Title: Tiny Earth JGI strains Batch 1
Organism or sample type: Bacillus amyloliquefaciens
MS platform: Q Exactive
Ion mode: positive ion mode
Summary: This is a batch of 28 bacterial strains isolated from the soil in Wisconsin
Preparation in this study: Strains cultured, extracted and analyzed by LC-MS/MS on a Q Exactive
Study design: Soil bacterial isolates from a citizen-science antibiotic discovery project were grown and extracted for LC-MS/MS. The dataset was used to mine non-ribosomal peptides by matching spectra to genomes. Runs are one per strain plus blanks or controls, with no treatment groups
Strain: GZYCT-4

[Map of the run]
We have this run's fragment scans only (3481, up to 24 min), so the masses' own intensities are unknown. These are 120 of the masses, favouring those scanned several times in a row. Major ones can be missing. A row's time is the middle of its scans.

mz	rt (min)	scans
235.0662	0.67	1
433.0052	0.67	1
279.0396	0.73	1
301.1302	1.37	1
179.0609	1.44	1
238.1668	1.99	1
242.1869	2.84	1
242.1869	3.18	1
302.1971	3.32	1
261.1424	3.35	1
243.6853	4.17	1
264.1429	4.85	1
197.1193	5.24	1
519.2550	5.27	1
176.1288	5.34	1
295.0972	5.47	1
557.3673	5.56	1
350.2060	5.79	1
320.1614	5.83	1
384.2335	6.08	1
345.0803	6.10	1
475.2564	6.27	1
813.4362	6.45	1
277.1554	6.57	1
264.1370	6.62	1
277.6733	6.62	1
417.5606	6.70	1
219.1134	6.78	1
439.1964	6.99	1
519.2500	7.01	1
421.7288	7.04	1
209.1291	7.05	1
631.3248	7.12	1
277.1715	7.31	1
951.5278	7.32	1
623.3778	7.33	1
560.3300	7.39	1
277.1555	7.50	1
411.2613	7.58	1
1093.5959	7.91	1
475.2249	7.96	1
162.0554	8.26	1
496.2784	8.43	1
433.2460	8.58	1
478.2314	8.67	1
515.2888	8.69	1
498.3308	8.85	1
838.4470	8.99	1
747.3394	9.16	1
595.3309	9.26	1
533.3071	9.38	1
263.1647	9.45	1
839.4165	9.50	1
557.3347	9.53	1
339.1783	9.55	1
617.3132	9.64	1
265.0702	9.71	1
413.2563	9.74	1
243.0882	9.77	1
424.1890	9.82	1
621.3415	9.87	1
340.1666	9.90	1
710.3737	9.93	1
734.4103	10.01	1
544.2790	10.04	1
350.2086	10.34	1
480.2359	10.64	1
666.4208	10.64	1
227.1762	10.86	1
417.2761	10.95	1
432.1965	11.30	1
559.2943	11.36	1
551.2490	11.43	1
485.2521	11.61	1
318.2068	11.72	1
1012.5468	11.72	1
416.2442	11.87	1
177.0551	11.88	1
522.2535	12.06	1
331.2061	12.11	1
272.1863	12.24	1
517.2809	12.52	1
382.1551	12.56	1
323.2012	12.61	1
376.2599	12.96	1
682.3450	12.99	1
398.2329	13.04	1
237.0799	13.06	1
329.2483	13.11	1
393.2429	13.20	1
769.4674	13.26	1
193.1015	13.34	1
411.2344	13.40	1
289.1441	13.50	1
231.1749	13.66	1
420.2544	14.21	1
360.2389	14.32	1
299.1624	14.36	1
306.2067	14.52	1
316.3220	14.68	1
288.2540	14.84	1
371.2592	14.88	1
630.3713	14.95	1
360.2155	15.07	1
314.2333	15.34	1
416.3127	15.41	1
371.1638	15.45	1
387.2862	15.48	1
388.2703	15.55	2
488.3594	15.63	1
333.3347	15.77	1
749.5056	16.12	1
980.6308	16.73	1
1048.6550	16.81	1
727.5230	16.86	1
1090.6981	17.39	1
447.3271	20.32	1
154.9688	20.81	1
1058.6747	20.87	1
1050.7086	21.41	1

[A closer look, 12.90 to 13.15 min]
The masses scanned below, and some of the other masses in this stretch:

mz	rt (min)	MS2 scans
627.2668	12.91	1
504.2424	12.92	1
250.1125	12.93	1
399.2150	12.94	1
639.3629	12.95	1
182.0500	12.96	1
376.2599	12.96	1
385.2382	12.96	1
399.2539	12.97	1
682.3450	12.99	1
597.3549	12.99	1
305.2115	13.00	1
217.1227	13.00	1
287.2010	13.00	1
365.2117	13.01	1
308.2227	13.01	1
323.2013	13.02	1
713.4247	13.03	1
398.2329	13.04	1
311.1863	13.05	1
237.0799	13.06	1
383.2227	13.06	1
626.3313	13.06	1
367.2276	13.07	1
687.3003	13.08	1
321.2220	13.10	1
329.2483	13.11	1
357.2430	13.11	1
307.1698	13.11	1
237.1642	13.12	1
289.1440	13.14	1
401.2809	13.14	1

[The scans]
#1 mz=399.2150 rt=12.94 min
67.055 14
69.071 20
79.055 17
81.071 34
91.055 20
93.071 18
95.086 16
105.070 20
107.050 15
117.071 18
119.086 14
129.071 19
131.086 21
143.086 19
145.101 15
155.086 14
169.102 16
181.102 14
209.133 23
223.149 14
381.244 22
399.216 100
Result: Fragments with one fitting formula: 169.102 C13H13+, 155.086 C12H11+, 145.101 C11H13+, 143.086 C11H11+, 131.086 C10H11+, 129.071 C10H9+, 119.086 C9H11+, 117.071 C9H9+, 107.050 C7H7O+, 105.070 C8H9+, 95.086 C7H11+, 93.071 C7H9+, 91.055 C7H7+, 81.071 C6H9+. Commonly read as 91.055 (benzyl or tropylium), though other structures fit.

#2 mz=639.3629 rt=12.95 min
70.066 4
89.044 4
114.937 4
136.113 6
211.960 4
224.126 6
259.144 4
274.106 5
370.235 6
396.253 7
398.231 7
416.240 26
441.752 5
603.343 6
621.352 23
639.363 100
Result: Mass differences fit H2O to 621.352, 2 H2O to 603.343. Fragments with one fitting formula: 136.113 C9H14N+.

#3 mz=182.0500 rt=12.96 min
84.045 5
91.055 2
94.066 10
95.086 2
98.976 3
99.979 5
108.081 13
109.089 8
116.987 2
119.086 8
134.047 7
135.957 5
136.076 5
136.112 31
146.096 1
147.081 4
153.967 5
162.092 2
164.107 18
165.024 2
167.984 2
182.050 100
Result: Ion formula probably C6H8N5S+. The call may need more than this one scan.

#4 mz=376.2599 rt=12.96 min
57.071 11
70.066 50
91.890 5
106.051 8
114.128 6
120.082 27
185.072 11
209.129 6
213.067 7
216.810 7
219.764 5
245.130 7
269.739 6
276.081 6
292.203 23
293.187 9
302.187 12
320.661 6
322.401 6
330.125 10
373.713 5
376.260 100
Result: Fragments with one fitting formula: 120.082 C8H10N+, 114.128 C7H16N+, 106.051 C3H8NO3+. Commonly read as 120.082 (phenylalanine immonium), though other structures fit.

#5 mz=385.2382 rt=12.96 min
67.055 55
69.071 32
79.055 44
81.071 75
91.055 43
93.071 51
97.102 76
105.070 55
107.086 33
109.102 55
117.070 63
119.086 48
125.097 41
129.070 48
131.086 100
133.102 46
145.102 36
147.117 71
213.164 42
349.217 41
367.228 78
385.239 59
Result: Composition C24H33O4+; not identified further. (p = 1.00).
Peak formulas, by exact mass:
- 385.239 = precursor
- 367.228 = C24H31O3+
- 349.217 = C24H29O2+
- 213.164 = C16H21+
- 147.117 = C11H15+
- 145.102 = C11H13+
- 133.102 = C10H13+
- 131.086 = C10H11+
- 129.070 = C10H9+
- 125.097 = C8H13O+
- 119.086 = C9H11+
- 117.070 = C9H9+
- 109.102 = C8H13+
- 107.086 = C8H11+
- 105.070 = C8H9+
- 97.102 = C7H13+
- 93.071 = C7H9+
- 91.055 = C7H7+
- 81.071 = C6H9+
- 79.055 = C6H7+
- 69.071 = C5H9+
- 67.055 = C5H7+

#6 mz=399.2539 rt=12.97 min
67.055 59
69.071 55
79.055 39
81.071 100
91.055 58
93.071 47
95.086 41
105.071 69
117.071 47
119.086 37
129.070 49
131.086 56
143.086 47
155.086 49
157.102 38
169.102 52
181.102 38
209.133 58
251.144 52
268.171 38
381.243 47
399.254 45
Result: Mass differences fit H2O to 381.243. Fragments with one fitting formula: 169.102 C13H13+, 157.102 C12H13+, 155.086 C12H11+, 143.086 C11H11+, 131.086 C10H11+, 129.070 C10H9+, 119.086 C9H11+, 117.071 C9H9+, 105.071 C8H9+, 95.086 C7H11+, 93.071 C7H9+, 91.055 C7H7+, 81.071 C6H9+. Commonly read as 91.055 (benzyl or tropylium), though other structures fit.

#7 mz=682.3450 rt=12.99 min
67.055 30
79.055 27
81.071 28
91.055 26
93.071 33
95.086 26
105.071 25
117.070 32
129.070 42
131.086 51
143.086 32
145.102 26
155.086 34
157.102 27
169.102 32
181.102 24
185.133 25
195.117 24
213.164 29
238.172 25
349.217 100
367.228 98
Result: Ion C34H52NO13+, likely [M+NH4]+ of C34H48O13; structure open. (p = 0.97).
Peak formulas, by exact mass:
- 367.228 = C24H31O3+
- 349.217 = C24H29O2+
- 238.172 = C18H22+•
- 213.164 = C16H21+
- 195.117 = C15H15+
- 185.133 = C14H17+
- 181.102 = C14H13+
- 169.102 = C13H13+
- 157.102 = C12H13+
- 155.086 = C12H11+
- 145.102 = C11H13+
- 143.086 = C11H11+
- 131.086 = C10H11+
- 129.070 = C10H9+
- 117.070 = C9H9+
- 105.071 = C8H9+
- 95.086 = C7H11+
- 93.071 = C7H9+
- 91.055 = C7H7+
- 81.071 = C6H9+
- 79.055 = C6H7+
- 67.055 = C5H7+
Ranked candidates for C34H48O13 [M+NH4]+:
- Macrolactin W, CC1CCCC=CC=CC(O)CC(O)CC=CC=CC(OC(=O)CCC(=O)OC2OC(CO)C(O)C(O)C2O)CC=CC=CC(=O)O1: 16%
- CC1CCCC=CC=CC(O)CC(O)CC=CC=CC(OC2OC(COC(=O)CCC(=O)O)C(O)C(O)C2O)CC=CC=CC(=O)O1: 14%
- something else: 70%

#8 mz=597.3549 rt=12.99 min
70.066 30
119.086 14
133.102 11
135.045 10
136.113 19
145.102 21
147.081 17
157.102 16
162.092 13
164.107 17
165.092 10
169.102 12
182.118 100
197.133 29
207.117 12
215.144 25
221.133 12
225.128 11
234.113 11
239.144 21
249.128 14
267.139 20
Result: Ion formula probably C34H49N2O7+. (p = 0.63).
Peak formulas, by exact mass:
- 267.139 = C18H19O2+
- 249.128 = C18H17O+
- 239.144 = C17H19O+
- 234.113 = C13H16NO3+
- 225.128 = C16H17O+
- 221.133 = C17H17+
- 215.144 = C15H19O+
- 207.117 = C16H15+
- 197.133 = C15H17+
- 182.118 = C10H16NO2+
- 169.102 = C13H13+
- 165.092 = C10H13O2+
- 164.107 = C10H14NO+
- 162.092 = C10H12NO+
- 157.102 = C12H13+
- 147.081 = C10H11O+
- 145.102 = C11H13+
- 136.113 = C9H14N+
- 135.045 = C8H7O2+
- 133.102 = C10H13+
- 119.086 = C9H11+
- 70.066 = C4H8N+

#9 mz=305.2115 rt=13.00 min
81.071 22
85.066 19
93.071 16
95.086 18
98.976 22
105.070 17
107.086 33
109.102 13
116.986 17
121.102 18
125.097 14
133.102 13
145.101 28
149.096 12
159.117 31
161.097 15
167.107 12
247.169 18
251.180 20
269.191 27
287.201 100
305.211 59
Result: Ion C19H29O3+, likely [M+H]+ of C19H28O3; structure open. (p = 0.85).
Peak formulas, by exact mass:
- 305.211 = precursor
- 287.201 = C19H27O2+
- 269.191 = C19H25O+
- 251.180 = C19H23+
- 247.169 = C16H23O2+
- 167.107 = C10H15O2+
- 161.097 = C11H13O+
- 159.117 = C12H15+
- 149.096 = C10H13O+
- 145.101 = C11H13+
- 133.102 = C10H13+
- 125.097 = C8H13O+
- 121.102 = C9H13+
- 109.102 = C8H13+
- 107.086 = C8H11+
- 105.070 = C8H9+
- 95.086 = C7H11+
- 93.071 = C7H9+
- 85.066 = C5H9O+
- 81.071 = C6H9+

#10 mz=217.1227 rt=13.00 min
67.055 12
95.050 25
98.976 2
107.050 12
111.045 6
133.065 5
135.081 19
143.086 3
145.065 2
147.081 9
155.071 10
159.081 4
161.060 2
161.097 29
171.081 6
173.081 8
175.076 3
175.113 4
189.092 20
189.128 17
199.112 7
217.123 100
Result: Composition C14H17O2+; not identified further. (p = 0.99).
Peak formulas, by exact mass:
- 217.123 = precursor
- 199.112 = C14H15O+
- 189.128 = C13H17O+
- 189.092 = C12H13O2+
- 175.113 = C12H15O+
- 175.076 = C11H11O2+
- 171.081 = C12H11O+
- 161.097 = C11H13O+
- 161.060 = C10H9O2+
- 159.081 = C11H11O+
- 147.081 = C10H11O+
- 145.065 = C10H9O+
- 143.086 = C11H11+
- 135.081 = C9H11O+
- 133.065 = C9H9O+
- 111.045 = C6H7O2+
- 107.050 = C7H7O+
- 95.050 = C6H7O+
- 67.055 = C5H7+

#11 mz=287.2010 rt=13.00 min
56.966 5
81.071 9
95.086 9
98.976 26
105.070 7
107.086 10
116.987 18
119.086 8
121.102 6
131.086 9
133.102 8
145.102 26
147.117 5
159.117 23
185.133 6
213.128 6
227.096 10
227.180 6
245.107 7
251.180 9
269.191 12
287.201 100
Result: Appears at about the same time as scan 9, and the two masses fit one molecule, C19H28O3, as [M+H]+ there and [M+H-H2O]+ here. So this ion is probably C19H27O2+.
Peak formulas, by exact mass:
- 287.201 = precursor
- 269.191 = C19H25O+
- 251.180 = C19H23+
- 227.180 = C17H23+
- 213.128 = C15H17O+
- 185.133 = C14H17+
- 159.117 = C12H15+
- 147.117 = C11H15+
- 145.102 = C11H13+
- 133.102 = C10H13+
- 131.086 = C10H11+
- 121.102 = C9H13+
- 119.086 = C9H11+
- 107.086 = C8H11+
- 105.070 = C8H9+
- 95.086 = C7H11+
- 81.071 = C6H9+

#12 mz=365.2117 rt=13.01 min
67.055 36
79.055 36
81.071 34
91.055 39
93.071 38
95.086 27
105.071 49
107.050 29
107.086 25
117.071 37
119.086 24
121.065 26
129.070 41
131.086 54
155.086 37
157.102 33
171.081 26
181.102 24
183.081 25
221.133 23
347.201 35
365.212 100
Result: Composition C24H29O3+; not identified further. (p = 1.00).
Peak formulas, by exact mass:
- 365.212 = precursor
- 347.201 = C24H27O2+
- 221.133 = C17H17+
- 183.081 = C13H11O+
- 181.102 = C14H13+
- 171.081 = C12H11O+
- 157.102 = C12H13+
- 155.086 = C12H11+
- 131.086 = C10H11+
- 129.070 = C10H9+
- 121.065 = C8H9O+
- 119.086 = C9H11+
- 117.071 = C9H9+
- 107.086 = C8H11+
- 107.050 = C7H7O+
- 105.071 = C8H9+
- 95.086 = C7H11+
- 93.071 = C7H9+
- 91.055 = C7H7+
- 81.071 = C6H9+
- 79.055 = C6H7+
- 67.055 = C5H7+

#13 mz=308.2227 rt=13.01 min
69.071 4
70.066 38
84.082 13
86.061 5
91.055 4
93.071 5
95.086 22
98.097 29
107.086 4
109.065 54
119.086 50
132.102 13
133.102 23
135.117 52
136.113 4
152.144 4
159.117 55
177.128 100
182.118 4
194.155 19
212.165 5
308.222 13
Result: Ion C18H30NO3+, likely [M+H]+ of C18H29NO3; structure open. (p = 0.91).
Peak formulas, by exact mass:
- 308.222 = precursor
- 212.165 = C12H22NO2+
- 194.155 = C12H20NO+
- 177.128 = C12H17O+
- 159.117 = C12H15+
- 152.144 = C10H18N+
- 136.113 = C9H14N+
- 135.117 = C10H15+
- 133.102 = C10H13+
- 132.102 = C6H14NO2+
- 119.086 = C9H11+
- 109.065 = C7H9O+
- 107.086 = C8H11+
- 98.097 = C6H12N+
- 95.086 = C7H11+
- 93.071 = C7H9+
- 86.061 = C4H8NO+
- 84.082 = C5H10N+
- 70.066 = C4H8N+
- 69.071 = C5H9+

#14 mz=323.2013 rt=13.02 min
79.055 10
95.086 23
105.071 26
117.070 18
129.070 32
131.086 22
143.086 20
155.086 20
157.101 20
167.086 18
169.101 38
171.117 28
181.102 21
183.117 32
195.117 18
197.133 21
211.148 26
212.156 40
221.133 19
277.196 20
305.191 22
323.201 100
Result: Composition C22H27O2+; not identified further. (p = 1.00).
Peak formulas, by exact mass:
- 323.201 = precursor
- 305.191 = C22H25O+
- 277.196 = C21H25+
- 221.133 = C17H17+
- 212.156 = C16H20+•
- 211.148 = C16H19+
- 197.133 = C15H17+
- 195.117 = C15H15+
- 183.117 = C14H15+
- 181.102 = C14H13+
- 171.117 = C13H15+
- 169.101 = C13H13+
- 167.086 = C13H11+
- 157.101 = C12H13+
- 155.086 = C12H11+
- 143.086 = C11H11+
- 131.086 = C10H11+
- 129.070 = C10H9+
- 117.070 = C9H9+
- 105.071 = C8H9+
- 95.086 = C7H11+
- 79.055 = C6H7+

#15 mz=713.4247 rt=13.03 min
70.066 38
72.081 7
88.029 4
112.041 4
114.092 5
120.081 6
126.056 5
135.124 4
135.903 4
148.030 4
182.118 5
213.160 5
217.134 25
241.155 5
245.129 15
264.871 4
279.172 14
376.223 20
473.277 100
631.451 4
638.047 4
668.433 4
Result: Fragments with one fitting formula: 120.081 C8H10N+, 72.081 C4H10N+.

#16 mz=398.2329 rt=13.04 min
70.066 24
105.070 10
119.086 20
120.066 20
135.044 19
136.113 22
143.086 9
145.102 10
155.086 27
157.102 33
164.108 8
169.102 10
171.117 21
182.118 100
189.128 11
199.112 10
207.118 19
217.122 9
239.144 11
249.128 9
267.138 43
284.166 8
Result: Formula candidates: C24H32NO4+ 0.53. Top candidate: [M+H]+ of C24H31NO4. Under C24H32NO4+: fragments: 284.166 C18H22NO2+, 267.138 C18H19O2+, 249.128 C18H17O+, 239.144 C17H19O+, 217.122 C14H17O2+, 207.118 C16H15+, 199.112 C14H15O+, 189.128 C13H17O+, 182.118 C10H16NO2+, 171.117 C13H15+, 169.102 C13H13+, 164.108 C10H14NO+, 157.102 C12H13+, 155.086 C12H11+, 145.102 C11H13+, 143.086 C11H11+, 136.113 C9H14N+, 135.044 C8H7O2+, 120.066 C4H10NO3+, 119.086 C9H11+, 105.070 C8H9+, 70.066 C4H8N+.

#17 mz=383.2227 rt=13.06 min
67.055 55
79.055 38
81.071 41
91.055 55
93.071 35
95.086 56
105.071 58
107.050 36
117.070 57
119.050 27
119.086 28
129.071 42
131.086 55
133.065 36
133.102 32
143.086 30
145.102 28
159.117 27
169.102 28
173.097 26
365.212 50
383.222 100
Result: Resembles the [M+H]+ spectrum of Bufarenogin (CC12CCC(O)CC1CCC1C2C(=O)C(O)C2(C)C(c3ccc(=O)oc3)CCC12O, m/z 417.2272); the precursor differs by -H2O2. So [M+H]+ of C24H30O4. Probably H2O2 fewer; the site is not known. The scaffold is a hypothesis.
Peak formulas, by exact mass:
- 383.222 = precursor
- 365.212 = C24H29O3+
- 173.097 = C12H13O+
- 169.102 = C13H13+
- 159.117 = C12H15+
- 145.102 = C11H13+
- 143.086 = C11H11+
- 133.102 = C10H13+
- 133.065 = C9H9O+
- 131.086 = C10H11+
- 129.071 = C10H9+
- 119.086 = C9H11+
- 117.070 = C9H9+
- 107.050 = C7H7O+
- 105.071 = C8H9+
- 95.086 = C7H11+
- 93.071 = C7H9+
- 91.055 = C7H7+
- 81.071 = C6H9+
- 79.055 = C6H7+
- 67.055 = C5H7+

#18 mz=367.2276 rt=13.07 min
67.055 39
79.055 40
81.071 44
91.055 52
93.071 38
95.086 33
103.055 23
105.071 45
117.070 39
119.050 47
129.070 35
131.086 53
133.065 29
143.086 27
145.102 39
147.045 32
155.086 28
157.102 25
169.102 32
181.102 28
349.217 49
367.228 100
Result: Composition C24H31O3+; not identified further. (p = 1.00).
Peak formulas, by exact mass:
- 367.228 = precursor
- 349.217 = C24H29O2+
- 181.102 = C14H13+
- 169.102 = C13H13+
- 157.102 = C12H13+
- 155.086 = C12H11+
- 147.045 = C9H7O2+
- 145.102 = C11H13+
- 143.086 = C11H11+
- 133.065 = C9H9O+
- 131.086 = C10H11+
- 129.070 = C10H9+
- 119.050 = C8H7O+
- 117.070 = C9H9+
- 105.071 = C8H9+
- 103.055 = C8H7+
- 95.086 = C7H11+
- 93.071 = C7H9+
- 91.055 = C7H7+
- 81.071 = C6H9+
- 79.055 = C6H7+
- 67.055 = C5H7+

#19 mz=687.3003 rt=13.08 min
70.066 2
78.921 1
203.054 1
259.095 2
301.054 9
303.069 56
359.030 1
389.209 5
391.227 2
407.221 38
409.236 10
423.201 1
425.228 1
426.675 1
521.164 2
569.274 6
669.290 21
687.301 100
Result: Comes out with scan 7, and the two masses fit one molecule, C34H48O13, as [M+NH4]+ there and [M+Na]+ here. Tentatively CC1CCCC=CC=CC(O)CC(O)CC=CC=CC(OC2OC(COC(=O)CCC(=O)O)C(O)C(O)C2O)CC=CC=CC(=O)O1 or a related isomer (C34H48O13, [M+Na]+). (p = 0.52).
Peak formulas, by exact mass:
- 687.301 = precursor
- 669.290 = C34H46NaO12+
- 569.274 = C30H42NaO9+
- 409.236 = C24H34NaO4+
- 407.221 = C24H32NaO4+
- 389.209 = C24H30NaO3+
- 303.069 = C10H16NaO9+
- 301.054 = C10H14NaO9+
Ranked candidates for C34H48O13 [M+Na]+:
- CC1CCCC=CC=CC(O)CC(O)CC=CC=CC(OC2OC(COC(=O)CCC(=O)O)C(O)C(O)C2O)CC=CC=CC(=O)O1: 14%
- Macrolactin W, CC1CCCC=CC=CC(O)CC(O)CC=CC=CC(OC(=O)CCC(=O)OC2OC(CO)C(O)C(O)C2O)CC=CC=CC(=O)O1: 10%
- something else: 76%

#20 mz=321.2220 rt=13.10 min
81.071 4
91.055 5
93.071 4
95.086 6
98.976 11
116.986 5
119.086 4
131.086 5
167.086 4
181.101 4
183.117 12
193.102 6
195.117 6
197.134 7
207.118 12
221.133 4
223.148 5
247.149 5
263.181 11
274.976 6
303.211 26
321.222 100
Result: Ion formula probably C23H29O+. (p = 0.83).
Peak formulas, by exact mass:
- 321.222 = precursor
- 263.181 = C20H23+
- 247.149 = C19H19+
- 223.148 = C17H19+
- 221.133 = C17H17+
- 207.118 = C16H15+
- 197.134 = C15H17+
- 195.117 = C15H15+
- 193.102 = C15H13+
- 183.117 = C14H15+
- 181.101 = C14H13+
- 167.086 = C13H11+
- 131.086 = C10H11+
- 119.086 = C9H11+
- 95.086 = C7H11+
- 93.071 = C7H9+
- 91.055 = C7H7+
- 81.071 = C6H9+

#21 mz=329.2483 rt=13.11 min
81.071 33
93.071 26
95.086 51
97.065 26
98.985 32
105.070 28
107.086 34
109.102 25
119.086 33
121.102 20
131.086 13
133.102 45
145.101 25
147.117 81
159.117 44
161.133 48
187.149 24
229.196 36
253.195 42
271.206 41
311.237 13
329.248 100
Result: Composition C22H33O2+; not identified further. (p = 1.00).
Peak formulas, by exact mass:
- 329.248 = precursor
- 271.206 = C19H27O+
- 253.195 = C19H25+
- 229.196 = C17H25+
- 187.149 = C14H19+
- 161.133 = C12H17+
- 159.117 = C12H15+
- 147.117 = C11H15+
- 145.101 = C11H13+
- 133.102 = C10H13+
- 131.086 = C10H11+
- 121.102 = C9H13+
- 119.086 = C9H11+
- 109.102 = C8H13+
- 107.086 = C8H11+
- 105.070 = C8H9+
- 97.065 = C6H9O+
- 95.086 = C7H11+
- 93.071 = C7H9+
- 81.071 = C6H9+

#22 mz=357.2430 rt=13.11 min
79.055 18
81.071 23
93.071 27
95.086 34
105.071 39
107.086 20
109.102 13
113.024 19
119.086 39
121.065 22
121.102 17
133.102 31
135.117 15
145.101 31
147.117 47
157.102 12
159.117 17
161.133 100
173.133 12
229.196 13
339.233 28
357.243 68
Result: The ion is best explained as C23H33O3+.
Peak formulas, by exact mass:
- 357.243 = precursor
- 339.233 = C23H31O2+
- 229.196 = C17H25+
- 173.133 = C13H17+
- 161.133 = C12H17+
- 159.117 = C12H15+
- 157.102 = C12H13+
- 147.117 = C11H15+
- 145.101 = C11H13+
- 135.117 = C10H15+
- 133.102 = C10H13+
- 121.102 = C9H13+
- 121.065 = C8H9O+
- 119.086 = C9H11+
- 113.024 = C5H5O3+
- 109.102 = C8H13+
- 107.086 = C8H11+
- 105.071 = C8H9+
- 95.086 = C7H11+
- 93.071 = C7H9+
- 81.071 = C6H9+
- 79.055 = C6H7+

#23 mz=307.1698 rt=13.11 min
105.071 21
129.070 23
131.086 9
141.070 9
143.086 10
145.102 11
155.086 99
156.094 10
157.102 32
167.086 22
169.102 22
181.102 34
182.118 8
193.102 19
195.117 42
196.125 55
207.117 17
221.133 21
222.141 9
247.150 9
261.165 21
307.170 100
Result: Composition C21H23O2+; not identified further. (p = 1.00).
Peak formulas, by exact mass:
- 307.170 = precursor
- 261.165 = C20H21+
- 247.150 = C19H19+
- 221.133 = C17H17+
- 207.117 = C16H15+
- 196.125 = C15H16+•
- 195.117 = C15H15+
- 193.102 = C15H13+
- 181.102 = C14H13+
- 169.102 = C13H13+
- 167.086 = C13H11+
- 157.102 = C12H13+
- 156.094 = C12H12+•
- 155.086 = C12H11+
- 145.102 = C11H13+
- 143.086 = C11H11+
- 141.070 = C11H9+
- 131.086 = C10H11+
- 129.070 = C10H9+
- 105.071 = C8H9+

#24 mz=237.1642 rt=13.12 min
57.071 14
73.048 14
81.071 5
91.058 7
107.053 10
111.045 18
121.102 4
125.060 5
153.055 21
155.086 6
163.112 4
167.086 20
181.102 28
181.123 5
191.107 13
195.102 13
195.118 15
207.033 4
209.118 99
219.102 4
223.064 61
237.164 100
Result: Composition C18H21+; not identified further. A better scan would help confirm this.

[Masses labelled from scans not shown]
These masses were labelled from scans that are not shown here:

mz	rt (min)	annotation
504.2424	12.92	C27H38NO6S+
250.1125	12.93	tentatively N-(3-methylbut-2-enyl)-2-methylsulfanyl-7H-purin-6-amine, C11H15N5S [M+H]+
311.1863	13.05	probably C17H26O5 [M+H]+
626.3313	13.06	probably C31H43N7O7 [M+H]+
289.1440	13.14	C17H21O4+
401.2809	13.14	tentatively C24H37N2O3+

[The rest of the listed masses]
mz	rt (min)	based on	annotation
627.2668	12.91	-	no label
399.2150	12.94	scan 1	no label
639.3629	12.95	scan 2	no label
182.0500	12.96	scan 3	tentatively C6H8N5S+
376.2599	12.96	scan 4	no label
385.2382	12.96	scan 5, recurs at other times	C24H33O4+ (perhaps background, or a peak's tail)
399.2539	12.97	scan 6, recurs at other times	no label (perhaps background, or a peak's tail)
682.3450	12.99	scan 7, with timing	probably [M+NH4]+ of the molecule that gives 687.3003 (C34H48O13)
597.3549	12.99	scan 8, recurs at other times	tentatively C34H49N2O7+ (perhaps background, or a peak's tail)
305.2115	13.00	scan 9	probably C19H28O3 [M+H]+
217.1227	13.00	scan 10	C14H17O2+
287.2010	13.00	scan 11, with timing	probably [M+H-H2O]+ of the molecule that gives 305.2115 (C19H28O3)
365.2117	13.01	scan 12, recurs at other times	C24H29O3+ (perhaps background, or a peak's tail)
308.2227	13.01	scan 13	probably C18H29NO3 [M+H]+
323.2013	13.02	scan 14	C22H27O2+
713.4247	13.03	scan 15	no label
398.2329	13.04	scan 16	no label
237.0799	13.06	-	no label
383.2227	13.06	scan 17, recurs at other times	probably C24H30O4 [M+H]+ (perhaps background, or a peak's tail)
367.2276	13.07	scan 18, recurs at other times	C24H31O3+ (perhaps background, or a peak's tail)
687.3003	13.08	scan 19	tentatively CC1CCCC=CC=CC(O)CC(O)CC=CC=CC(OC2OC(COC(=O)CCC(=O)O)C(O)C(O)C2O)CC=CC=CC(=O)O1 or an isomer, C34H48O13 [M+Na]+
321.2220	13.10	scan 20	tentatively C23H29O+
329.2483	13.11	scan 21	C22H33O2+
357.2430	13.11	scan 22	C23H33O3+
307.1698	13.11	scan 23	C21H23O2+
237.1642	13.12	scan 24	probably C18H21+

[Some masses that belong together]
- At 13.00 min, 2 masses probably come from one molecule, C19H28O3: 305.2115 [M+H]+ and 287.2010 [M+H-H2O]+.
- At 13.08 min, 2 masses probably come from one molecule, tentatively CC1CCCC=CC=CC(O)CC(O)CC=CC=CC(OC2OC(COC(=O)CCC(=O)O)C(O)C(O)C2O)CC=CC=CC(=O)O1 or an isomer (C34H48O13): 687.3003 [M+Na]+ and 682.3450 [M+NH4]+.